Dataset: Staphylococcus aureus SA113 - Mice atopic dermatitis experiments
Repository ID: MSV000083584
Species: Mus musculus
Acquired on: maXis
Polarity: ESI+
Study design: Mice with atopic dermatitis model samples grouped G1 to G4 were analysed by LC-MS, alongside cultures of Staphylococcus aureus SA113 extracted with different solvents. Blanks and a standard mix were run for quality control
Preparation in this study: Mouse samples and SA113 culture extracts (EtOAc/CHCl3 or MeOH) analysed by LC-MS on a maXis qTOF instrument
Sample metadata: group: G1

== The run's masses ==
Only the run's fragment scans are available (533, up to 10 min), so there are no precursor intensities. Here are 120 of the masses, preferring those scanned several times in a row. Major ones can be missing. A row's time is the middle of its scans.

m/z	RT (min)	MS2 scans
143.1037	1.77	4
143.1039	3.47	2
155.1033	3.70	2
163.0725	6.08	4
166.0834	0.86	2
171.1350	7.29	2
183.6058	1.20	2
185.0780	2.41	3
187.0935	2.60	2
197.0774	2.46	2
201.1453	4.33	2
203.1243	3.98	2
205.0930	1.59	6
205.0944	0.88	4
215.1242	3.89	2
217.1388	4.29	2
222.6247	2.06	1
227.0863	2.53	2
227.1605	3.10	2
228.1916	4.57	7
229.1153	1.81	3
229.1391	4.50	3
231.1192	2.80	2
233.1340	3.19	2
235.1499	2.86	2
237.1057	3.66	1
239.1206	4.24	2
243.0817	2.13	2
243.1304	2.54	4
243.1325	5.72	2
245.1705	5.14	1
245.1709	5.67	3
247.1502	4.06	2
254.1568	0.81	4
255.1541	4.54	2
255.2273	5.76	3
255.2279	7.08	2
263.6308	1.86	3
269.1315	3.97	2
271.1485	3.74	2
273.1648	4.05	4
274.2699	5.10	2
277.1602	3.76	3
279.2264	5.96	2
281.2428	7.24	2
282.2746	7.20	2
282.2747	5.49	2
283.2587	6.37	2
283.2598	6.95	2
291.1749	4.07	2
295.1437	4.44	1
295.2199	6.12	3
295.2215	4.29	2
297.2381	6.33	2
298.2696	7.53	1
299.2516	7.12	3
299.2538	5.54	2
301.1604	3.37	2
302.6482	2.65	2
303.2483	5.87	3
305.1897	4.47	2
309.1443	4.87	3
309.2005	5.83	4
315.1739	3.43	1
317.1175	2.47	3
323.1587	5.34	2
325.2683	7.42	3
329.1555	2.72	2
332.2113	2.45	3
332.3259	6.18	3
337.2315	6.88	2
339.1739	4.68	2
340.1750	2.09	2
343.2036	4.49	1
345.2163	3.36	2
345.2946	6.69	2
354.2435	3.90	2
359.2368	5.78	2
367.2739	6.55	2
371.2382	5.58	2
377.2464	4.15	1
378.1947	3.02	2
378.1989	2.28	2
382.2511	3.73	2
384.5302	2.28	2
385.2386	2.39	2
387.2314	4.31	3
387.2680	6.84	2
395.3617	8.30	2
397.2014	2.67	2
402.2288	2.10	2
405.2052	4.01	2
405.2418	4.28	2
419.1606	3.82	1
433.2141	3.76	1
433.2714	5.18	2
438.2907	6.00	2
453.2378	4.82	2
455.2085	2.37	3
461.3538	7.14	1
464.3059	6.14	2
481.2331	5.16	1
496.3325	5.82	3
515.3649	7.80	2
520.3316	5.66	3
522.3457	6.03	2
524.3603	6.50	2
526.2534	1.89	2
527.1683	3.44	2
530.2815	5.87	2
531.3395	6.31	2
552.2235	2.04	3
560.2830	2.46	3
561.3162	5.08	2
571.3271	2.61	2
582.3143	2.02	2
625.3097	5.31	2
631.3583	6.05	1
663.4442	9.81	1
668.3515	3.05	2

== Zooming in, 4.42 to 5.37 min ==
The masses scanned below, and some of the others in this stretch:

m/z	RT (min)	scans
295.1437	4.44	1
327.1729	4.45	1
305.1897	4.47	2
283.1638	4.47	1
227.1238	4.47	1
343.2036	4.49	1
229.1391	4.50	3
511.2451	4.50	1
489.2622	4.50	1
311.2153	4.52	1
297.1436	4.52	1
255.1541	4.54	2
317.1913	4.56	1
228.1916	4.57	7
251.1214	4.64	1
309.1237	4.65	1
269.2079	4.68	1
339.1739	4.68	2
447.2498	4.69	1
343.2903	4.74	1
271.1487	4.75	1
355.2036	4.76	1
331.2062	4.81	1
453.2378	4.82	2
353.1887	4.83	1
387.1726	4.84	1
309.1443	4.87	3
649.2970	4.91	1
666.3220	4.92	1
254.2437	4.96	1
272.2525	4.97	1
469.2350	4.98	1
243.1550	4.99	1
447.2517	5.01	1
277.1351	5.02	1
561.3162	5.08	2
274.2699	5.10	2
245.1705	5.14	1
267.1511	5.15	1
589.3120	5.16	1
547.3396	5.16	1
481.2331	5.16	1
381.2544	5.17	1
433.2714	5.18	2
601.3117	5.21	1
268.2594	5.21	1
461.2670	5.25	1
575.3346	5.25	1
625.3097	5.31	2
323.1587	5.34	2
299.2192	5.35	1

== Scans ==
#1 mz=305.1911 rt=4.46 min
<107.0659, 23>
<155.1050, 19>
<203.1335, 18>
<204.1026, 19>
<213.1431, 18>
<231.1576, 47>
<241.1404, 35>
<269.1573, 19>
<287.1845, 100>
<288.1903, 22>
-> Mass differences fit H2O to 287.1845.

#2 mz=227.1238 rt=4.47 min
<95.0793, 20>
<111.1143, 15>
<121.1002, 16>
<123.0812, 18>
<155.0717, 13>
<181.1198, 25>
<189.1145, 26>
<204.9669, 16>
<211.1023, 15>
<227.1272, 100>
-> Best ion formula, uncertain: C12H19O4+. May be an in-source fragment.

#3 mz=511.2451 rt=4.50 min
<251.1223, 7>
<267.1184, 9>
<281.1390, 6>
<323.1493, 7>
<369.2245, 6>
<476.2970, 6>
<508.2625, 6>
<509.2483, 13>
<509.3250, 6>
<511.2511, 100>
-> Best ion formula, uncertain: C22H35N6O8+. The call may need more than this one scan.

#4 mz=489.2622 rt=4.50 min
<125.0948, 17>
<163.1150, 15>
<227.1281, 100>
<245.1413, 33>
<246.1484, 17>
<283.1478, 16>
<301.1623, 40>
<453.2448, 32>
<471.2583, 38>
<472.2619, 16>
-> Mass differences fit H2O to 471.2583, 2 H2O to 453.2448.

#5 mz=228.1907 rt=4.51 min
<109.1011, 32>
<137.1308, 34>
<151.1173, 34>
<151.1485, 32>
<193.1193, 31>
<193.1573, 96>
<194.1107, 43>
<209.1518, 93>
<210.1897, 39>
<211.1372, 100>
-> Mass differences fit H2O + NH3 to 193.1573, C3H9NO2 to 137.1308.

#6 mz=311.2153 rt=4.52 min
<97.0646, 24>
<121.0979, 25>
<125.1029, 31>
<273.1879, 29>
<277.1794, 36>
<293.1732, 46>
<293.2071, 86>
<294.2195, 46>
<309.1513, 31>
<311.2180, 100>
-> Mass differences fit H2O to 293.2071.

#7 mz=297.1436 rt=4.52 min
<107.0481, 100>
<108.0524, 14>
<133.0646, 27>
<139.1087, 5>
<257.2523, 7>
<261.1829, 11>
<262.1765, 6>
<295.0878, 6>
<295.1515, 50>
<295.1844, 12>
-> C19H21O3+; most likely C19H20O3 as [M+H]+. No structure assigned. This scan alone may not settle the call.
Structure candidates for C19H20O3 [M+H]+, most likely first: Platyphyllenone, O=C(C=CCCc1ccc(O)cc1)CCc1ccc(O)cc1 0.34; something else 0.66
Peaks: m/z 107.0481 C7H7O+; m/z 133.0646 C9H9O+

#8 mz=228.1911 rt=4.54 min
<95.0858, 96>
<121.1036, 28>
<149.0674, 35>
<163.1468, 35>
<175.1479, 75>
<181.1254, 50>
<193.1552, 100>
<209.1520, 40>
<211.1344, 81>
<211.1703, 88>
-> Mass differences fit H2O + NH3 to 193.1552.

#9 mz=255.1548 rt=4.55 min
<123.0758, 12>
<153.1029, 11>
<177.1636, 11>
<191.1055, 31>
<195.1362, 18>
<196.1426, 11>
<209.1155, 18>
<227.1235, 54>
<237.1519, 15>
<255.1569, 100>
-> Mass differences fit C2H6O to 209.1155, C2H4O2 to 195.1362.

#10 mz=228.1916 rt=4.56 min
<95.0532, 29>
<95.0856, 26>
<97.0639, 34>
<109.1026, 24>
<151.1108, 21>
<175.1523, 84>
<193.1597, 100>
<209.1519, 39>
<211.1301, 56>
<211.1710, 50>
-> Ion formula C13H26NO2+; adduct and structure open. This scan alone may not settle the call.

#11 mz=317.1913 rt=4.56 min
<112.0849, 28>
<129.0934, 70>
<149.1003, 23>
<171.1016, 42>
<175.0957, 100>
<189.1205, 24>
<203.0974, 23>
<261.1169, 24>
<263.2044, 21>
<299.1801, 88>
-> Unknown.

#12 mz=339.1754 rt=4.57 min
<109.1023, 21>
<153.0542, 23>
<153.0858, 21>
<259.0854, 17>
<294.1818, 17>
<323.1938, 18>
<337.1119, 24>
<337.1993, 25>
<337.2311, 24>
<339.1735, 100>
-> Small ions: 109.1023 C8H13+.

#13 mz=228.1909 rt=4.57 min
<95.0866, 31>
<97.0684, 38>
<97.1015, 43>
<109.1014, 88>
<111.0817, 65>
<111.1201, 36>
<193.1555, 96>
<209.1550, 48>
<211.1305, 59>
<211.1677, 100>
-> Mass differences fit NH3 to 211.1677, H2O + NH3 to 193.1555.

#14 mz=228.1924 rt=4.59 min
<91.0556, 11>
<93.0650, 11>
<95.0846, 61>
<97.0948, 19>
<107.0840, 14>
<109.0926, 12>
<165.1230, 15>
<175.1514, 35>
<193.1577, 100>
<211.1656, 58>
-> Best ion formula, uncertain: C13H26NO2+.

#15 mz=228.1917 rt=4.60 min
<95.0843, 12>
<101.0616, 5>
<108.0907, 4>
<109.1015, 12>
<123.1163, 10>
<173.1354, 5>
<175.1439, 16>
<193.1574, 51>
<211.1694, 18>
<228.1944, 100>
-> Ion formula C13H26NO2+; adduct and structure open. This scan alone may not settle the call.
Peaks: m/z 95.0843 C7H11+; m/z 109.1015 C8H13+; m/z 123.1163 C9H15+; m/z 193.1574 C13H21O+ (loss of H2O + NH3); m/z 211.1694 C13H23O2+ (loss of NH3); m/z 228.1944 precursor

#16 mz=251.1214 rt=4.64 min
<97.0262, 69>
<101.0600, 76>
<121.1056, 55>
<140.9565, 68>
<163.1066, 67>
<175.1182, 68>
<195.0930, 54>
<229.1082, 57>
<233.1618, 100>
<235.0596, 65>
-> Small ions: 163.1066 C6H15N2O3+.

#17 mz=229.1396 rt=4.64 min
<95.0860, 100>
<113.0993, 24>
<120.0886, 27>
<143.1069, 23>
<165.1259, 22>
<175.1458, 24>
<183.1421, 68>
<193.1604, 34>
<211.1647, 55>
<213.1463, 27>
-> Mass differences fit CH2O2 + H2O to 165.1259. Small ions: 95.0860 C7H11+.

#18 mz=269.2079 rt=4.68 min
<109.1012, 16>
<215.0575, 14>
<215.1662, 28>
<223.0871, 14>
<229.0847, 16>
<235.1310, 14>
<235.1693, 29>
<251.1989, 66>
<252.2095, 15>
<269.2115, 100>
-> Mass differences fit H2O to 251.1989. Candidate ion formulas, none certain: C16H29O3+, score 0.87. If C16H29O3+: peaks explained: 251.1989 C16H27O2+, 235.1693 C15H23O2+, 215.1662 C12H23O3+, 109.1012 C8H13+.

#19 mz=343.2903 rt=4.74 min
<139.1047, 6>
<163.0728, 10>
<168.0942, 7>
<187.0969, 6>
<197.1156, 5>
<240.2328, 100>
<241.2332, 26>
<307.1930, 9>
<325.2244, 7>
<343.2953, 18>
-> Ion formula C19H39N2O3+; adduct and structure open. Likely class: Carboxylic acids and derivatives. This scan alone may not settle the call.
Peaks: m/z 240.2328 C15H30NO+; m/z 343.2953 precursor

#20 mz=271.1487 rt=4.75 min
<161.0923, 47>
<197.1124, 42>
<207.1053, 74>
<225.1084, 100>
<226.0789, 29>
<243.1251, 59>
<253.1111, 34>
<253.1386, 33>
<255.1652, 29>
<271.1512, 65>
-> Mass differences fit C2H6O to 225.1084.

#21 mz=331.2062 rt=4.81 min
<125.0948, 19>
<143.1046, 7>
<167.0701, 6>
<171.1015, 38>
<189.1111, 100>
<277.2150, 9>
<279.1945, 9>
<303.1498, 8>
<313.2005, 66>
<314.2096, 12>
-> Mass differences fit H2O to 313.2005. Candidate ion formulas, none certain: C17H31O6+, score 0.19.

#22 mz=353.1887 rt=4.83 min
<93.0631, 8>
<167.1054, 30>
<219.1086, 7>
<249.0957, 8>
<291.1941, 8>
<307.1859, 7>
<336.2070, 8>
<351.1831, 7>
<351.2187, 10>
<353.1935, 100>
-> Mass differences fit CH2O2 to 307.1859.

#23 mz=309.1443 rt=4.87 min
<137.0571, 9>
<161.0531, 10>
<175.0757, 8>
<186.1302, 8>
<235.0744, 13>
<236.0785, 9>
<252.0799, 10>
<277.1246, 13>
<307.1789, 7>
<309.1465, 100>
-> No confident match or formula.

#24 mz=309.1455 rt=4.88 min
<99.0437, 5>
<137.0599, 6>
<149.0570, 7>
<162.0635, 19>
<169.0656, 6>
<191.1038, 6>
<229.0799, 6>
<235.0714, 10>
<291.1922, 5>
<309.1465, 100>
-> Best ion formula, uncertain: C15H21N2O5+. The call may need more than this one scan.
Peaks: m/z 99.0437 C5H7O2+; m/z 137.0599 C8H9O2+; m/z 149.0570 C4H9N2O4+; m/z 169.0656 C12H9O+; m/z 191.1038 C7H15N2O4+; m/z 235.0714 C11H11N2O4+ (loss of C4H10O); m/z 309.1465 precursor

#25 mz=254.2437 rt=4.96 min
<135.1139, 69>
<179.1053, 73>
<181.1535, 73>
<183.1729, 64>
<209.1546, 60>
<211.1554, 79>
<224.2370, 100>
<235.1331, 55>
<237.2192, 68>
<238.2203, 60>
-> Mass differences fit NH3 to 237.2192, CH2O to 224.2370.

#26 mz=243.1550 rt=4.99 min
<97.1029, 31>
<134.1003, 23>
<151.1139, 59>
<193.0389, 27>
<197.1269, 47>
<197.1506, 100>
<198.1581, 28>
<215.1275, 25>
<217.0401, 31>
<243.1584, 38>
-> Mass differences fit C2H4 to 215.1275, CH2O2 to 197.1506. Small ions: 97.1029 C7H13+.

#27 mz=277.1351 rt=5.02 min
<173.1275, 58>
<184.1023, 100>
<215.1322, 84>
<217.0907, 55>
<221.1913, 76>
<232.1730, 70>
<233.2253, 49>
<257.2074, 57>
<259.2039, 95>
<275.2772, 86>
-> Not annotated.

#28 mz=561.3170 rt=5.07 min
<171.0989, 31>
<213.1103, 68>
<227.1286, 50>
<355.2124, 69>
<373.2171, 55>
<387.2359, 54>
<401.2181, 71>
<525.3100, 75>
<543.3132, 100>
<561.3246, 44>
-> Best ion formula, uncertain: C28H49O11+.
Peaks: m/z 227.1286 C12H19O4+; m/z 355.2124 C19H31O6+; m/z 387.2359 C20H35O7+; m/z 401.2181 C20H33O8+; m/z 525.3100 C28H45O9+ (loss of 2 H2O); m/z 543.3132 C28H47O10+ (loss of H2O); m/z 561.3246 precursor

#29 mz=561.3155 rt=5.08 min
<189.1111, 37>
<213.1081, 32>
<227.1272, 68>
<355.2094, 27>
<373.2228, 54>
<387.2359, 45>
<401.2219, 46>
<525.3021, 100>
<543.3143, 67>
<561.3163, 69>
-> Mass differences fit H2O to 543.3143, 2 H2O to 525.3021.

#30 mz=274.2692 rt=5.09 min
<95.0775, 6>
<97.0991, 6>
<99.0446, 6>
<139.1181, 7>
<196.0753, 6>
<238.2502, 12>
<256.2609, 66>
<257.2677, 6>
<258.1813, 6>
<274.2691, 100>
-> Mass differences fit H2O to 256.2609, 2 H2O to 238.2502.

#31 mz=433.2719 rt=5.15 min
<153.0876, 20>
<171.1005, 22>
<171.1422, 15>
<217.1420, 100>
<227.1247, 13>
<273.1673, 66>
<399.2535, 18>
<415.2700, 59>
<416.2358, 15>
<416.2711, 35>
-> Best ion formula, uncertain: C25H33N6O+. This scan alone may not settle the call. Much of the strong signal is not assigned to this ion.

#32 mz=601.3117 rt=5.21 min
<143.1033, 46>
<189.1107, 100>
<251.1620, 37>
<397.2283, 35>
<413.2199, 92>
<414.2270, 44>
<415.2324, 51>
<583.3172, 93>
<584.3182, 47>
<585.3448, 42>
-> No annotation.

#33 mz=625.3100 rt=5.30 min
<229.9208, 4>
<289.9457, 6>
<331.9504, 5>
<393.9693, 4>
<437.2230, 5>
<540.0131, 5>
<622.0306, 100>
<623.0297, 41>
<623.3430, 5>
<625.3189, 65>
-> Ion formula C30H50NaO12+; adduct and structure open. This ion alone may not settle the call. Much of the strong signal is not assigned to this ion.

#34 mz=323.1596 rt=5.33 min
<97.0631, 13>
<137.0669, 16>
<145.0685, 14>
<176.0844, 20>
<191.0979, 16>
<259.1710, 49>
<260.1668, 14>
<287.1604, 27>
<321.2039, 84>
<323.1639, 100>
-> Best ion formula, uncertain: C19H24NaO3+. This ion alone may not settle the call.

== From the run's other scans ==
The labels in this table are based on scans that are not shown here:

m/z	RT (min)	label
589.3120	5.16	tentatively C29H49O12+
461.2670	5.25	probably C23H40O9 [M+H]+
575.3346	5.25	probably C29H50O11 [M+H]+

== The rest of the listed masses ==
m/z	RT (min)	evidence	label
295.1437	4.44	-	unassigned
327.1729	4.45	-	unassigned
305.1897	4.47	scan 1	unassigned
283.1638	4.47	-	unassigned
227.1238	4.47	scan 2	tentatively C12H19O4+
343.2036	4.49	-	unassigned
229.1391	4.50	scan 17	unassigned
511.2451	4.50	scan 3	tentatively C22H35N6O8+
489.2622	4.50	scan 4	unassigned
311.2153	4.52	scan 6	unassigned
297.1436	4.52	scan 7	probably C19H20O3 [M+H]+
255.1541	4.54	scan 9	unassigned
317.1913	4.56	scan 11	unassigned
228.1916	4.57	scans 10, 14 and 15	probably C13H26NO2+
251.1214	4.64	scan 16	unassigned
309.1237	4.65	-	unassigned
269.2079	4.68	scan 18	unassigned
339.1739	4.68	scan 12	unassigned
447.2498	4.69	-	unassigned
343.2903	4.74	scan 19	probably C19H39N2O3+
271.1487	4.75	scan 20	unassigned
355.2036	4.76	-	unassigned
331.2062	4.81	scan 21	unassigned
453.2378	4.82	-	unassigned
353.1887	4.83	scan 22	unassigned
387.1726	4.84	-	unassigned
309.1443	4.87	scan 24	tentatively C15H21N2O5+
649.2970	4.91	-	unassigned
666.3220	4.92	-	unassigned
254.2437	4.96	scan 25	unassigned
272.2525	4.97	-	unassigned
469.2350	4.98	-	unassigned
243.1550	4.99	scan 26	unassigned
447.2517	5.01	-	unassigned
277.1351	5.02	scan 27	unassigned
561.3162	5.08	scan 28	tentatively C28H49O11+
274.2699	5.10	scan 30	unassigned
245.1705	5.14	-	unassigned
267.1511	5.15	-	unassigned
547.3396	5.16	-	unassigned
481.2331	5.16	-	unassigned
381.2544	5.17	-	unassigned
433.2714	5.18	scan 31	tentatively C25H33N6O+ (the spectrum may be mixed)
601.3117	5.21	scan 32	unassigned
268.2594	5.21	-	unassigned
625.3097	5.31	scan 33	probably C30H50NaO12+ (the spectrum may be mixed)
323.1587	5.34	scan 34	tentatively C19H24NaO3+
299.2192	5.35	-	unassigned